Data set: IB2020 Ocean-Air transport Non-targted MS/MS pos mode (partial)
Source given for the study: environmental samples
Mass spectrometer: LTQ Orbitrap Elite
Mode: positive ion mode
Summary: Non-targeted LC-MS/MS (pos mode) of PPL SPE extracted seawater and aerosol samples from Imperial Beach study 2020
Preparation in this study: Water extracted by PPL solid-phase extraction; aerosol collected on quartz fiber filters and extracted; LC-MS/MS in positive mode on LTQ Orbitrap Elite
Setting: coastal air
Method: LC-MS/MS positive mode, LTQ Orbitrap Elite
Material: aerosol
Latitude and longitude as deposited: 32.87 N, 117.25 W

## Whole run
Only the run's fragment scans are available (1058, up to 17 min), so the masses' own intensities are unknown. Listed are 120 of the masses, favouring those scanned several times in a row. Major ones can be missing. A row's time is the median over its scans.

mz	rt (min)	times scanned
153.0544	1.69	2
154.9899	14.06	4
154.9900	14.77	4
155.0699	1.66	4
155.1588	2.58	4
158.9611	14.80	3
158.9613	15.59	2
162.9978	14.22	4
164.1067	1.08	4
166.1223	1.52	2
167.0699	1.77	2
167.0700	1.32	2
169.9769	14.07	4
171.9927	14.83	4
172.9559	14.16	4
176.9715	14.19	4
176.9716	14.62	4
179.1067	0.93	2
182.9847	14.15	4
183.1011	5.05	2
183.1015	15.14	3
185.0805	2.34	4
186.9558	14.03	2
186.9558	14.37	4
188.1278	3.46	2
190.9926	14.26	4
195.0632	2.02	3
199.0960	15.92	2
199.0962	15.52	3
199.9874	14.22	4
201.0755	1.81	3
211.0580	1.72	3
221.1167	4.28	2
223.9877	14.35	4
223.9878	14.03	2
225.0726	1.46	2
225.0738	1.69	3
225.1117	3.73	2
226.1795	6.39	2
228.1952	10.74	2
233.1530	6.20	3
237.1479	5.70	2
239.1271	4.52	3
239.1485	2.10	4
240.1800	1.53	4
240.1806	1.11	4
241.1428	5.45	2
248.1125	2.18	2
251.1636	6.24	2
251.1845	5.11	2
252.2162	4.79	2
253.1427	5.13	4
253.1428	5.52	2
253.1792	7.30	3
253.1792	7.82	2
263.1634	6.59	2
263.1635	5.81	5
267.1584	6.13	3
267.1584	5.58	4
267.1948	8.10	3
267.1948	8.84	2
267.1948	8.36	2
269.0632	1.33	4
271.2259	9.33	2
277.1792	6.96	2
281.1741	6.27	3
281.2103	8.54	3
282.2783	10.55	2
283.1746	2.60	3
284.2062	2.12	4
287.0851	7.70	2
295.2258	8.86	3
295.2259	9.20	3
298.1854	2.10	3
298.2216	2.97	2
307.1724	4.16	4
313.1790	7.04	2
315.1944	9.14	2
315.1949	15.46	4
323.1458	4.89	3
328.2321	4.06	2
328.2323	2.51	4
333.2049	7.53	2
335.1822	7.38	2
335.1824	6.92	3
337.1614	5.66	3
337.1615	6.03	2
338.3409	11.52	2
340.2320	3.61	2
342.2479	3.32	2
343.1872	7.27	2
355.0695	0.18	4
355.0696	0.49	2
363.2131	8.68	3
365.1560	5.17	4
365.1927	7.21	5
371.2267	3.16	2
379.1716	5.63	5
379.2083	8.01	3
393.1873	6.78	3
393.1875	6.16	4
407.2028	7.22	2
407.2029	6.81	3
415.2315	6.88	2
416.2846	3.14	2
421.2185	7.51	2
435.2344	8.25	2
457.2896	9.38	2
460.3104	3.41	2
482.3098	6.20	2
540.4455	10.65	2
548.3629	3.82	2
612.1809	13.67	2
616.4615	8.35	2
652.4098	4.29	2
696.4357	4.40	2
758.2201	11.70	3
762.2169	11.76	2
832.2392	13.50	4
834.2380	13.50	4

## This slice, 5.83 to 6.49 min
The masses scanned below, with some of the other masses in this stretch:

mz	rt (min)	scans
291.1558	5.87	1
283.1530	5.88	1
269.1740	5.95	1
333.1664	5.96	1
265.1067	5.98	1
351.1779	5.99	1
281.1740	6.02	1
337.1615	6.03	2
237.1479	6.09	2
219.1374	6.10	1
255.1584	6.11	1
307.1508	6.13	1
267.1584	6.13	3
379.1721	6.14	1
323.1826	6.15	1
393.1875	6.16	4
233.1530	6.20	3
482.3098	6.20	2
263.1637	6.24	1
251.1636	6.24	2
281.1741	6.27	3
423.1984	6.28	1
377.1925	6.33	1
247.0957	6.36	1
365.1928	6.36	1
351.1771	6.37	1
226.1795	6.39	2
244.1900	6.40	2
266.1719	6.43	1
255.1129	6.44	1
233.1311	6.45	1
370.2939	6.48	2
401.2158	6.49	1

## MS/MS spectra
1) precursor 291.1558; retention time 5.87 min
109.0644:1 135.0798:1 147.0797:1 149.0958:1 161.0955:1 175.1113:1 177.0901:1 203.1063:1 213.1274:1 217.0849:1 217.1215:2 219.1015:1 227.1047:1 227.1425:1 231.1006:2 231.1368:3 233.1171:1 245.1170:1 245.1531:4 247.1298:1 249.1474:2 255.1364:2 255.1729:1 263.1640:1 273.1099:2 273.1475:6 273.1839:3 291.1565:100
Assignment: The ion is C15H24NaO4+. Another ion of the same compound would help confirm this.

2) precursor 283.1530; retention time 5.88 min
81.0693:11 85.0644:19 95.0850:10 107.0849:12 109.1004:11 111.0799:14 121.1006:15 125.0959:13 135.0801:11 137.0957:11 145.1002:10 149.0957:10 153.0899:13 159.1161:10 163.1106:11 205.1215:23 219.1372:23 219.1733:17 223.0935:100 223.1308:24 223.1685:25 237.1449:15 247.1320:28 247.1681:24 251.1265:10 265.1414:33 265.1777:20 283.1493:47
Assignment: The ion is C15H23O5+. Confidence 1.00.
Chance of each structure for C15H22O5 [M+H]+: artemisinin, CC1CCC2C(C)C(=O)OC3OC4(C)CCC1C32OO4 (26%) | CC1=C(CCC(=O)O)C(=O)C(CCC(=O)O)C(C)(C)C1 (4%) | other (70%)
Fragment ions: 81.0693: C6H9+ | 85.0644: C5H9O+ | 95.0850: C7H11+ | 107.0849: C8H11+ | 109.1004: C8H13+ | 111.0799: C7H11O+ | 121.1006: C9H13+ | 125.0959: C8H13O+ | 135.0801: C9H11O+ | 137.0957: C9H13O+ | 145.1002: C11H13+ | 149.0957: C10H13O+ | 153.0899: C9H13O2+ | 159.1161: C12H15+ | 163.1106: C11H15O+ | 205.1215: C13H17O2+ loss of C2H6O3 | 219.1372: C14H19O2+ loss of CH2O2 + H2O | 247.1320: C15H19O3+ loss of 2 H2O | 251.1265: C14H19O4+ loss of CH4O

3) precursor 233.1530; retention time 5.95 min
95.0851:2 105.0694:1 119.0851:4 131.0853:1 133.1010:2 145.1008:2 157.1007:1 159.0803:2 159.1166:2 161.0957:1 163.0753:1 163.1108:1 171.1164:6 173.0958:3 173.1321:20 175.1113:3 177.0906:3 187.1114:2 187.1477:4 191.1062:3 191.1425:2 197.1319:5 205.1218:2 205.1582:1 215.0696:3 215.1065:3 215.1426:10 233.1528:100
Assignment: The ion is C15H21O2+. Confidence 1.00.
Fragment ions: 95.0851: C7H11+ | 105.0694: C8H9+ | 119.0851: C9H11+ | 131.0853: C10H11+ | 133.1010: C10H13+ | 145.1008: C11H13+ loss of C4H8O2 | 157.1007: C12H13+ loss of C3H8O2 | 159.0803: C11H11O+ loss of C4H10O | 159.1166: C12H15+ loss of C3H6O2 | 161.0957: C11H13O+ loss of C4H8O | 163.0753: C10H11O2+ loss of C5H10 | 163.1108: C11H15O+ loss of C4H6O | 171.1164: C13H15+ loss of C2H6O2 | 173.0958: C12H13O+ loss of C3H8O | 173.1321: C13H17+ loss of C2H4O2 | 175.1113: C12H15O+ loss of C3H6O | 177.0906: C11H13O2+ loss of C4H8 | 187.1114: C13H15O+ loss of C2H6O | 187.1477: C14H19+ loss of CH2O2 | 191.1062: C12H15O2+ loss of C3H6 | 191.1425: C13H19O+ loss of C2H2O | 197.1319: C15H17+ loss of 2 H2O | 205.1218: C13H17O2+ loss of C2H4 | 205.1582: C14H21O+ loss of CO | 215.1426: C15H19O+ loss of H2O | 233.1528: precursor

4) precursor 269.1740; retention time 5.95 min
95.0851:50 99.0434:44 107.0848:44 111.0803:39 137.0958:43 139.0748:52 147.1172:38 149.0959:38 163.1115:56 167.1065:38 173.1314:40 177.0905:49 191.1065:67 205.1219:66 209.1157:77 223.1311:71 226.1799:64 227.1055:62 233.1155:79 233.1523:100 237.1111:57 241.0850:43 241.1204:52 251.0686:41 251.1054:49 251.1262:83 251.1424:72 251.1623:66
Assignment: C15H25O4+; most likely C15H24O4 as [M+H]+. No structure assigned. Confidence 0.81.
Fragment ions: 95.0851: C7H11+ | 99.0434: C5H7O2+ | 107.0848: C8H11+ | 111.0803: C7H11O+ | 137.0958: C9H13O+ | 139.0748: C8H11O2+ | 147.1172: C11H15+ | 149.0959: C10H13O+ | 163.1115: C11H15O+ | 167.1065: C10H15O2+ | 173.1314: C13H17+ | 191.1065: C12H15O2+ | 205.1219: C13H17O2+ | 209.1157: C12H17O3+ loss of C3H8O | 223.1311: C13H19O3+ loss of C2H6O | 233.1523: C15H21O2+ loss of 2 H2O | 251.1623: C15H23O3+ loss of H2O

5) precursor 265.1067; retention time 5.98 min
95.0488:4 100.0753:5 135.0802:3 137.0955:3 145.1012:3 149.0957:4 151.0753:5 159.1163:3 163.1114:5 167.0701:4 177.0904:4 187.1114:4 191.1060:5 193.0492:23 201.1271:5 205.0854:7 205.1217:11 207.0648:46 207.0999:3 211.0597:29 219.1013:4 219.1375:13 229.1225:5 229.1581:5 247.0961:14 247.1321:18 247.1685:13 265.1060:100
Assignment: The ion is C14H17O5+. Confidence 1.00.
Fragment ions: 95.0488: C6H7O+ | 135.0802: C9H11O+ | 137.0955: C9H13O+ | 145.1012: C11H13+ | 149.0957: C10H13O+ | 151.0753: C9H11O2+ | 159.1163: C12H15+ | 163.1114: C11H15O+ | 167.0701: C9H11O3+ loss of C5H6O2 | 177.0904: C11H13O2+ loss of C3H4O3 | 187.1114: C13H15O+ loss of CH2O4 | 191.1060: C12H15O2+ loss of C2H2O3 | 193.0492: C10H9O4+ loss of C4H8O | 205.0854: C12H13O3+ loss of C2H4O2 | 207.0648: C11H11O4+ loss of C3H6O | 207.0999: C12H15O3+ loss of C2H2O2 | 211.0597: C10H11O5+ loss of C4H6 | 219.1013: C13H15O3+ loss of CH2O2 | 247.0961: C14H15O4+ loss of H2O | 265.1060: precursor

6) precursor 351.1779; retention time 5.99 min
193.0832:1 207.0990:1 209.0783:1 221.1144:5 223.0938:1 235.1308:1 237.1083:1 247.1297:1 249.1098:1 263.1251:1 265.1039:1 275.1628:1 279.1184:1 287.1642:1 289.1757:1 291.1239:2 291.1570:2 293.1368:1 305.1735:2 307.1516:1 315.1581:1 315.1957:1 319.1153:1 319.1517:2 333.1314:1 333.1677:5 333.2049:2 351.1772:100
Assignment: Neutral losses: H2O to 333.1677, CH4O to 319.1517, C2H4O2 to 291.1570.

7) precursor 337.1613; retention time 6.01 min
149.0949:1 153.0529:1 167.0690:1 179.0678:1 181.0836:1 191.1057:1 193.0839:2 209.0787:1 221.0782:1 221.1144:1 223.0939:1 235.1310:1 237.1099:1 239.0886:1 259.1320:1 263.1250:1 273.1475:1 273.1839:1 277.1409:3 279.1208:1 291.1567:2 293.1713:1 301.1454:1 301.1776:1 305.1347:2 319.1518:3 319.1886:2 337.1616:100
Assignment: Ion formula probably C16H26NaO6+. Another ion of the same compound would help confirm this. Confidence 0.80.
Fragment ions: 149.0949: C10H13O+ | 167.0690: C9H11O3+ | 179.0678: C8H12NaO3+ | 181.0836: C8H14NaO3+ | 191.1057: C12H15O2+ | 221.0782: C10H14NaO4+ | 221.1144: C11H18NaO3+ | 223.0939: C10H16NaO4+ | 235.1310: C14H19O3+ | 239.0886: C10H16NaO5+ loss of C6H10O | 259.1320: C16H19O3+ | 263.1250: C13H20NaO4+ loss of C3H6O2 | 277.1409: C14H22NaO4+ loss of C2H4O2 | 293.1713: C15H26NaO4+ loss of CO2 | 305.1347: C15H22NaO5+ loss of CH4O | 337.1616: precursor

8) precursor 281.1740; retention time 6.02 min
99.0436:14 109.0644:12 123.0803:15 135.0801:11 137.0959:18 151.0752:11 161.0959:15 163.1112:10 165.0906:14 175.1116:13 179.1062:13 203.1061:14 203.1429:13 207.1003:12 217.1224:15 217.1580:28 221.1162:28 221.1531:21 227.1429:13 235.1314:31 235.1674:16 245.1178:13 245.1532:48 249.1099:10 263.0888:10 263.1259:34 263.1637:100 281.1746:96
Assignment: C16H25O4+; most likely C16H24O4 as [M+H]+. No structure assigned. Confidence 0.78.
Fragment ions: 99.0436: C5H7O2+ | 109.0644: C7H9O+ | 123.0803: C8H11O+ | 135.0801: C9H11O+ | 137.0959: C9H13O+ | 151.0752: C9H11O2+ | 161.0959: C11H13O+ | 163.1112: C11H15O+ | 165.0906: C10H13O2+ | 175.1116: C12H15O+ | 179.1062: C11H15O2+ | 203.1061: C13H15O2+ | 203.1429: C14H19O+ loss of C2H6O3 | 207.1003: C12H15O3+ loss of C4H10O | 217.1224: C14H17O2+ | 217.1580: C15H21O+ loss of CH2O2 + H2O | 221.1162: C13H17O3+ loss of C3H8O | 221.1531: C14H21O2+ loss of C2H4O2 | 227.1429: C16H19O+ loss of 3 H2O | 235.1314: C14H19O3+ loss of C2H6O | 245.1532: C16H21O2+ loss of 2 H2O | 263.1637: C16H23O3+ loss of H2O | 281.1746: precursor

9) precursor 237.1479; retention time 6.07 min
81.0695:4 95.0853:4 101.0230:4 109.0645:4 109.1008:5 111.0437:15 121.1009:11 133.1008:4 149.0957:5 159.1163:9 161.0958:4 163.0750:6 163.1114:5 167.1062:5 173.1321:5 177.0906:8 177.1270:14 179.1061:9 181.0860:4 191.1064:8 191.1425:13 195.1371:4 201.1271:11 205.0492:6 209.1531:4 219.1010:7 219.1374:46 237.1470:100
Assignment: The ion is C14H21O3+. Confidence 1.00.
Fragment ions: 81.0695: C6H9+ | 95.0853: C7H11+ | 101.0230: C4H5O3+ | 109.0645: C7H9O+ | 109.1008: C8H13+ | 111.0437: C6H7O2+ | 121.1009: C9H13+ | 133.1008: C10H13+ | 149.0957: C10H13O+ loss of C4H8O2 | 159.1163: C12H15+ loss of C2H6O3 | 161.0958: C11H13O+ loss of C3H8O2 | 163.0750: C10H11O2+ loss of C4H10O | 163.1114: C11H15O+ loss of C3H6O2 | 167.1062: C10H15O2+ loss of C4H6O | 173.1321: C13H17+ loss of CH2O2 + H2O | 177.0906: C11H13O2+ loss of C3H8O | 177.1270: C12H17O+ loss of C2H4O2 | 179.1061: C11H15O2+ loss of C3H6O | 181.0860: C10H13O3+ loss of C4H8 | 191.1064: C12H15O2+ loss of C2H6O | 191.1425: C13H19O+ loss of CH2O2 | 195.1371: C12H19O2+ loss of C2H2O | 201.1271: C14H17O+ loss of 2 H2O | 209.1531: C13H21O2+ loss of CO | 219.1374: C14H19O2+ loss of H2O | 237.1470: precursor

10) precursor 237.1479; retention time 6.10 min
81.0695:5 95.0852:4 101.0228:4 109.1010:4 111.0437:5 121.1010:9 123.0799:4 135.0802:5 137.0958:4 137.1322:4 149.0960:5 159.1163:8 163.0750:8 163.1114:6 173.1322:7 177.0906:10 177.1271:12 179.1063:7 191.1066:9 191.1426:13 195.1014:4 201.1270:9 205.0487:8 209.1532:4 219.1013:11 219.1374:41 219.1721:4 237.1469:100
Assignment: The ion is C14H21O3+. Confidence 1.00.
Fragment ions: 81.0695: C6H9+ | 95.0852: C7H11+ | 101.0228: C4H5O3+ | 109.1010: C8H13+ | 111.0437: C6H7O2+ | 121.1010: C9H13+ | 123.0799: C8H11O+ | 135.0802: C9H11O+ | 137.0958: C9H13O+ | 137.1322: C10H17+ | 149.0960: C10H13O+ loss of C4H8O2 | 159.1163: C12H15+ loss of C2H6O3 | 163.0750: C10H11O2+ loss of C4H10O | 163.1114: C11H15O+ loss of C3H6O2 | 173.1322: C13H17+ loss of CH2O2 + H2O | 177.0906: C11H13O2+ loss of C3H8O | 177.1271: C12H17O+ loss of C2H4O2 | 179.1063: C11H15O2+ loss of C3H6O | 191.1066: C12H15O2+ loss of C2H6O | 191.1426: C13H19O+ loss of CH2O2 | 195.1014: C11H15O3+ loss of C3H6 | 201.1270: C14H17O+ loss of 2 H2O | 209.1532: C13H21O2+ loss of CO | 219.1374: C14H19O2+ loss of H2O | 237.1469: precursor

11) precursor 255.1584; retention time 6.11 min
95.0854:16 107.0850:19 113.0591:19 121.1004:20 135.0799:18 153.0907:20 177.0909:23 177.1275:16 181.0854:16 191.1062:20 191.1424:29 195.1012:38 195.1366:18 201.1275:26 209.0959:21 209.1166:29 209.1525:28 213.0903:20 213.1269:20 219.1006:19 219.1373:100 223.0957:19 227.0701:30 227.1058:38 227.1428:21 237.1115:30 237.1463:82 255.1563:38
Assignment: C14H23O4+; most likely C14H22O4 as [M+H]+. No structure assigned. Confidence 0.82.
Fragment ions: 95.0854: C7H11+ | 107.0850: C8H11+ | 113.0591: C6H9O2+ | 121.1004: C9H13+ | 135.0799: C9H11O+ | 153.0907: C9H13O2+ | 177.0909: C11H13O2+ | 177.1275: C12H17O+ loss of C2H6O3 | 181.0854: C10H13O3+ loss of C4H10O | 191.1062: C12H15O2+ | 191.1424: C13H19O+ loss of CH2O2 + H2O | 195.1012: C11H15O3+ loss of C3H8O | 195.1366: C12H19O2+ loss of C2H4O2 | 201.1275: C14H17O+ loss of 3 H2O | 209.1166: C12H17O3+ loss of C2H6O | 209.1525: C13H21O2+ loss of CH2O2 | 219.1373: C14H19O2+ loss of 2 H2O | 255.1563: precursor

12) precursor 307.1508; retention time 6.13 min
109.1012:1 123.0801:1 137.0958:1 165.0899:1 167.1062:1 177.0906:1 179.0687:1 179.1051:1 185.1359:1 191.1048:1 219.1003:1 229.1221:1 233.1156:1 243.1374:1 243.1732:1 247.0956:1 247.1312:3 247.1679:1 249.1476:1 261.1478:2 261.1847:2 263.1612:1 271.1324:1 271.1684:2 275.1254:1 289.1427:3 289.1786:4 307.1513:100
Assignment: The ion is C15H24NaO5+. Another ion of the same compound would help confirm this.

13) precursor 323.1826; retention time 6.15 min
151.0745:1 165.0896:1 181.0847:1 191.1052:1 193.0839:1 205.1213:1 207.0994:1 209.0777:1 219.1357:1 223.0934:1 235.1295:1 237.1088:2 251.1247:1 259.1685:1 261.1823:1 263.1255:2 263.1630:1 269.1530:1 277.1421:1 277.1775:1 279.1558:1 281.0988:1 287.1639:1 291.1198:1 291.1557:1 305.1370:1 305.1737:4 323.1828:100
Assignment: Ion formula probably C16H28NaO5+.

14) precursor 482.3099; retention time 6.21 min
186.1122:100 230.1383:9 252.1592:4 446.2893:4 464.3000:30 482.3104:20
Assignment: The ion is C26H44NO7+. Confidence 0.99.
Fragment ions: 186.1122: C9H16NO3+ | 230.1383: C11H20NO4+ | 464.3000: C26H42NO6+ loss of H2O | 482.3104: precursor

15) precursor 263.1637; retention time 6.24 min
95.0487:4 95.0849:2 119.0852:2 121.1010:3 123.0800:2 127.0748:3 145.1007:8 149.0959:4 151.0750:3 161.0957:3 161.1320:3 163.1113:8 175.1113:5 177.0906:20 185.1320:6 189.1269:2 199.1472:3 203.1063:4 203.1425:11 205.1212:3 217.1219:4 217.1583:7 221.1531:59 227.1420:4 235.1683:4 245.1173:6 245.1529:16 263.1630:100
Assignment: The ion is C16H23O3+. Confidence 0.99.
Fragment ions: 95.0487: C6H7O+ | 121.1010: C9H13+ | 127.0748: C7H11O2+ | 145.1007: C11H13+ | 149.0959: C10H13O+ | 151.0750: C9H11O2+ | 161.0957: C11H13O+ | 161.1320: C12H17+ | 163.1113: C11H15O+ | 175.1113: C12H15O+ loss of C4H8O2 | 177.0906: C11H13O2+ loss of C5H10O | 185.1320: C14H17+ loss of C2H6O3 | 189.1269: C13H17O+ loss of C3H6O2 | 199.1472: C15H19+ loss of CH2O2 + H2O | 203.1063: C13H15O2+ loss of C3H8O | 203.1425: C14H19O+ loss of C2H4O2 | 205.1212: C13H17O2+ loss of C3H6O | 217.1219: C14H17O2+ loss of C2H6O | 217.1583: C15H21O+ loss of CH2O2 | 221.1531: C14H21O2+ loss of C2H2O | 227.1420: C16H19O+ loss of 2 H2O | 235.1683: C15H23O2+ loss of CO | 245.1529: C16H21O2+ loss of H2O | 263.1630: precursor

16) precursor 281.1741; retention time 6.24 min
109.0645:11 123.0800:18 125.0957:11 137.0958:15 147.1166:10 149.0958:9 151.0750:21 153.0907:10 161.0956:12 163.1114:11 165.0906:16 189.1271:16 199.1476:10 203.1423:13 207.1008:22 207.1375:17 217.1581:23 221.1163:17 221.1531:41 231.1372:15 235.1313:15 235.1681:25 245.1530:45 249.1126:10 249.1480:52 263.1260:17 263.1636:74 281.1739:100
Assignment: The ion is C16H25O4+. Confidence 1.00.
Fragment ions: 109.0645: C7H9O+ | 123.0800: C8H11O+ | 125.0957: C8H13O+ | 137.0958: C9H13O+ | 147.1166: C11H15+ | 149.0958: C10H13O+ | 151.0750: C9H11O2+ | 153.0907: C9H13O2+ | 161.0956: C11H13O+ | 163.1114: C11H15O+ | 165.0906: C10H13O2+ | 189.1271: C13H17O+ loss of C3H8O3 | 199.1476: C15H19+ | 203.1423: C14H19O+ loss of C2H6O3 | 207.1008: C12H15O3+ loss of C4H10O | 207.1375: C13H19O2+ loss of C3H6O2 | 217.1581: C15H21O+ loss of CH2O2 + H2O | 221.1163: C13H17O3+ loss of C3H8O | 221.1531: C14H21O2+ loss of C2H4O2 | 231.1372: C15H19O2+ | 235.1313: C14H19O3+ loss of C2H6O | 235.1681: C15H23O2+ loss of CH2O2 | 245.1530: C16H21O2+ loss of 2 H2O | 249.1480: C15H21O3+ loss of CH4O | 263.1636: C16H23O3+ loss of H2O | 281.1739: precursor

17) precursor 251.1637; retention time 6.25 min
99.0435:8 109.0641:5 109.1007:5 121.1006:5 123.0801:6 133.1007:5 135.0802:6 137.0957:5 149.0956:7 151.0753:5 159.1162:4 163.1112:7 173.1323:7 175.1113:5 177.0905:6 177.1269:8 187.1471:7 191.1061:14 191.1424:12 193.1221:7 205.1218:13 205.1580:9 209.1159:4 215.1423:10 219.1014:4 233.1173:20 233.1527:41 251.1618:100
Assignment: C15H23O3+; most likely C15H22O3 as [M+H]+. No structure assigned. Confidence 0.91.
Fragment ions: 99.0435: C5H7O2+ | 109.0641: C7H9O+ | 109.1007: C8H13+ | 121.1006: C9H13+ | 123.0801: C8H11O+ | 133.1007: C10H13+ | 135.0802: C9H11O+ | 137.0957: C9H13O+ | 149.0956: C10H13O+ | 151.0753: C9H11O2+ | 159.1162: C12H15+ loss of C3H8O3 | 163.1112: C11H15O+ loss of C4H8O2 | 173.1323: C13H17+ loss of C2H6O3 | 175.1113: C12H15O+ loss of C3H8O2 | 177.0905: C11H13O2+ loss of C4H10O | 177.1269: C12H17O+ loss of C3H6O2 | 187.1471: C14H19+ loss of CH2O2 + H2O | 191.1061: C12H15O2+ loss of C3H8O | 191.1424: C13H19O+ loss of C2H4O2 | 193.1221: C12H17O2+ loss of C3H6O | 205.1218: C13H17O2+ loss of C2H6O | 205.1580: C14H21O+ loss of CH2O2 | 209.1159: C12H17O3+ loss of C3H6 | 215.1423: C15H19O+ loss of 2 H2O | 233.1527: C15H21O2+ loss of H2O | 251.1618: precursor

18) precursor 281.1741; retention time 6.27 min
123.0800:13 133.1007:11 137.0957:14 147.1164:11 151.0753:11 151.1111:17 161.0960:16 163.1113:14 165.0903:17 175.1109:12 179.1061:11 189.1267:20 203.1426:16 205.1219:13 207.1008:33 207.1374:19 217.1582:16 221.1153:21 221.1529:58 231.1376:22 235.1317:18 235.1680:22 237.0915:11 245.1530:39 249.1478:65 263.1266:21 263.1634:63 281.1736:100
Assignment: The ion is C16H25O4+. Confidence 1.00.
Fragment ions: 123.0800: C8H11O+ | 133.1007: C10H13+ | 137.0957: C9H13O+ | 147.1164: C11H15+ | 151.0753: C9H11O2+ | 151.1111: C10H15O+ | 161.0960: C11H13O+ | 163.1113: C11H15O+ | 165.0903: C10H13O2+ | 175.1109: C12H15O+ | 179.1061: C11H15O2+ | 189.1267: C13H17O+ loss of C3H8O3 | 203.1426: C14H19O+ loss of C2H6O3 | 205.1219: C13H17O2+ loss of C3H8O2 | 207.1008: C12H15O3+ loss of C4H10O | 207.1374: C13H19O2+ loss of C3H6O2 | 217.1582: C15H21O+ loss of CH2O2 + H2O | 221.1529: C14H21O2+ loss of C2H4O2 | 231.1376: C15H19O2+ | 235.1317: C14H19O3+ loss of C2H6O | 235.1680: C15H23O2+ loss of CH2O2 | 245.1530: C16H21O2+ loss of 2 H2O | 249.1478: C15H21O3+ loss of CH4O | 263.1634: C16H23O3+ loss of H2O | 281.1736: precursor

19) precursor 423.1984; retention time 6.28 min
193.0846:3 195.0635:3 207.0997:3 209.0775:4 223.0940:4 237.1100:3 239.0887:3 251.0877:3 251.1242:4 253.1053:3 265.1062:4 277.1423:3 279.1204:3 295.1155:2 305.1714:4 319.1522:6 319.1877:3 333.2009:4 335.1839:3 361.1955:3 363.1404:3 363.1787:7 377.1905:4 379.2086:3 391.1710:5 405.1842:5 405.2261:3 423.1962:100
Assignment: Ion formula probably C20H32NaO8+. This scan alone may not settle the call. Confidence 0.76.
Fragment ions: 193.0846: C11H13O3+ | 209.0775: C9H14NaO4+ | 223.0940: C10H16NaO4+ | 239.0887: C10H16NaO5+ | 251.0877: C11H16NaO5+ | 251.1242: C12H20NaO4+ | 253.1053: C13H17O5+ | 265.1062: C14H17O5+ | 277.1423: C16H21O4+ | 305.1714: C16H26NaO4+ | 319.1522: C18H23O5+ | 319.1877: C17H28NaO4+ | 335.1839: C19H27O5+ | 363.1404: C17H24NaO7+ loss of C3H8O | 363.1787: C20H27O6+ | 379.2086: C19H32NaO6+ loss of CO2 | 391.1710: C19H28NaO7+ loss of CH4O | 423.1962: precursor

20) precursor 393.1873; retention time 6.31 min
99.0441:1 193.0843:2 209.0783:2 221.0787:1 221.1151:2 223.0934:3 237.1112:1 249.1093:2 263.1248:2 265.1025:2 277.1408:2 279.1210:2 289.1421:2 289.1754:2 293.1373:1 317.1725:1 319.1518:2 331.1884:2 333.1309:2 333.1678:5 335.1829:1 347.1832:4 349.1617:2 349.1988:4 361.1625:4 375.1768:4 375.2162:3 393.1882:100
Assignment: Ion formula probably C19H30NaO7+. Confidence 0.56.
Fragment ions: 99.0441: C5H7O2+ | 193.0843: C11H13O3+ | 209.0783: C9H14NaO4+ | 223.0934: C10H16NaO4+ | 237.1112: C13H17O4+ | 249.1093: C12H18NaO4+ | 263.1248: C13H20NaO4+ | 277.1408: C14H22NaO4+ | 279.1210: C15H19O5+ | 289.1421: C17H21O4+ | 293.1373: C16H21O5+ | 333.1678: C19H25O5+ | 349.1617: C17H26NaO6+ loss of C2H4O | 375.1768: C19H28NaO6+ loss of H2O | 393.1882: precursor

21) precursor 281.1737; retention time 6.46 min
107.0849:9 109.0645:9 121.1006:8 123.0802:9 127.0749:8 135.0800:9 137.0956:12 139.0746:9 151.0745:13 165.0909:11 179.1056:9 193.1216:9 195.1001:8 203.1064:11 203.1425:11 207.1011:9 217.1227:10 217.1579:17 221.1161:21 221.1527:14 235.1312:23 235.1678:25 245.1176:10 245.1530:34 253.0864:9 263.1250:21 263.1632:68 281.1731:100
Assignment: The ion is C16H25O4+. Confidence 1.00.
Chance of each structure for C16H24O4 [M+H]+: C=C1C(C)OC2OC3(C)CCC4C(C)CCC1C24OO3 (12%) | CC1=C2C(C)C(O)C(O)C3C(C)CCC(OC1=O)C23C (4%) | CC1CCC2C(C)(C)C(=O)OC3OC4(C)CCC1C32O4 (3%) | other (81%)
Fragment ions: 107.0849: C8H11+ | 109.0645: C7H9O+ | 121.1006: C9H13+ | 123.0802: C8H11O+ | 127.0749: C7H11O2+ | 135.0800: C9H11O+ | 137.0956: C9H13O+ | 139.0746: C8H11O2+ | 151.0745: C9H11O2+ | 165.0909: C10H13O2+ | 179.1056: C11H15O2+ | 193.1216: C12H17O2+ loss of C4H8O2 | 195.1001: C11H15O3+ loss of C5H10O | 203.1064: C13H15O2+ | 203.1425: C14H19O+ loss of C2H6O3 | 207.1011: C12H15O3+ loss of C4H10O | 217.1579: C15H21O+ loss of CH2O2 + H2O | 221.1161: C13H17O3+ loss of C3H8O | 221.1527: C14H21O2+ loss of C2H4O2 | 235.1312: C14H19O3+ loss of C2H6O | 235.1678: C15H23O2+ loss of CH2O2 | 245.1530: C16H21O2+ loss of 2 H2O | 263.1632: C16H23O3+ loss of H2O | 281.1731: precursor

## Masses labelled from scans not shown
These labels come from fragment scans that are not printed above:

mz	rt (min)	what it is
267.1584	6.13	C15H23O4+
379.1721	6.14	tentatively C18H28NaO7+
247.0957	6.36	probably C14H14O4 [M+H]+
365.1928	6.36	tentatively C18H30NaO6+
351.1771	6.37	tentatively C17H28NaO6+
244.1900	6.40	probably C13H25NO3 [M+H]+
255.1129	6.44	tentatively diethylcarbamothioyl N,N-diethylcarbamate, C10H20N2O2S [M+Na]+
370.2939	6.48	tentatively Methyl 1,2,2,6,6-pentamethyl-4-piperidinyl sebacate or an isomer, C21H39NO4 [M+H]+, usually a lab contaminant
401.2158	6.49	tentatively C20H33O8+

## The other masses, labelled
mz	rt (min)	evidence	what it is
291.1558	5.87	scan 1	probably C15H24NaO4+
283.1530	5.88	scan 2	C15H23O5+
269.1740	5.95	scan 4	probably C15H24O4 [M+H]+
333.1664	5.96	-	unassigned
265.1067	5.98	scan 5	C14H17O5+
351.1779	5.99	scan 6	unassigned
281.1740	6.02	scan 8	probably C16H24O4 [M+H]+
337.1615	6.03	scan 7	tentatively C16H26NaO6+
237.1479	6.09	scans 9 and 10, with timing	probably [M+H-H2O]+ of the molecule that gives 255.1584 (C14H22O4)
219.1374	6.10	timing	probably [M+H-2H2O]+ of the molecule that gives 255.1584 (C14H22O4)
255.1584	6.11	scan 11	probably C14H22O4 [M+H]+
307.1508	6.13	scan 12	probably C15H24NaO5+
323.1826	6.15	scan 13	tentatively C16H28NaO5+
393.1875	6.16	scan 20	tentatively C19H30NaO7+
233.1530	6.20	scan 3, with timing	probably [M+H-H2O]+ of the molecule that gives 251.1636 (C15H22O3)
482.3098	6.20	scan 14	C26H44NO7+
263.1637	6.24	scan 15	C16H23O3+
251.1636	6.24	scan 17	probably C15H22O3 [M+H]+
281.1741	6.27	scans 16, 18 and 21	C16H25O4+
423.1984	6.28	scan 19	tentatively C20H32NaO8+
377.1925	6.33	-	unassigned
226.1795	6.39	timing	probably [M+H-H2O]+ of the molecule that gives 244.1900 (C13H25NO3)
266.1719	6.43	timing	probably [M+Na]+ of the molecule that gives 244.1900 (C13H25NO3)
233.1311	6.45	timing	probably [M+H]+ of the molecule that gives 255.1129 (tentatively diethylcarbamothioyl N,N-diethylcarbamate)

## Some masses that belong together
- At 6.11 min, 3 masses probably come from one molecule, C14H22O4: 255.1584 [M+H]+, 237.1479 [M+H-H2O]+ and 219.1374 [M+H-2H2O]+.
- At 6.24 min, 2 masses probably come from one molecule, C15H22O3: 251.1636 [M+H]+ and 233.1530 [M+H-H2O]+.
- At 6.40 min, 3 masses probably come from one molecule, C13H25NO3: 244.1900 [M+H]+, 266.1719 [M+Na]+ and 226.1795 [M+H-H2O]+.
- At 6.44 min, 2 masses probably come from one molecule, tentatively diethylcarbamothioyl N,N-diethylcarbamate (C10H20N2O2S): 255.1129 [M+Na]+ and 233.1311 [M+H]+.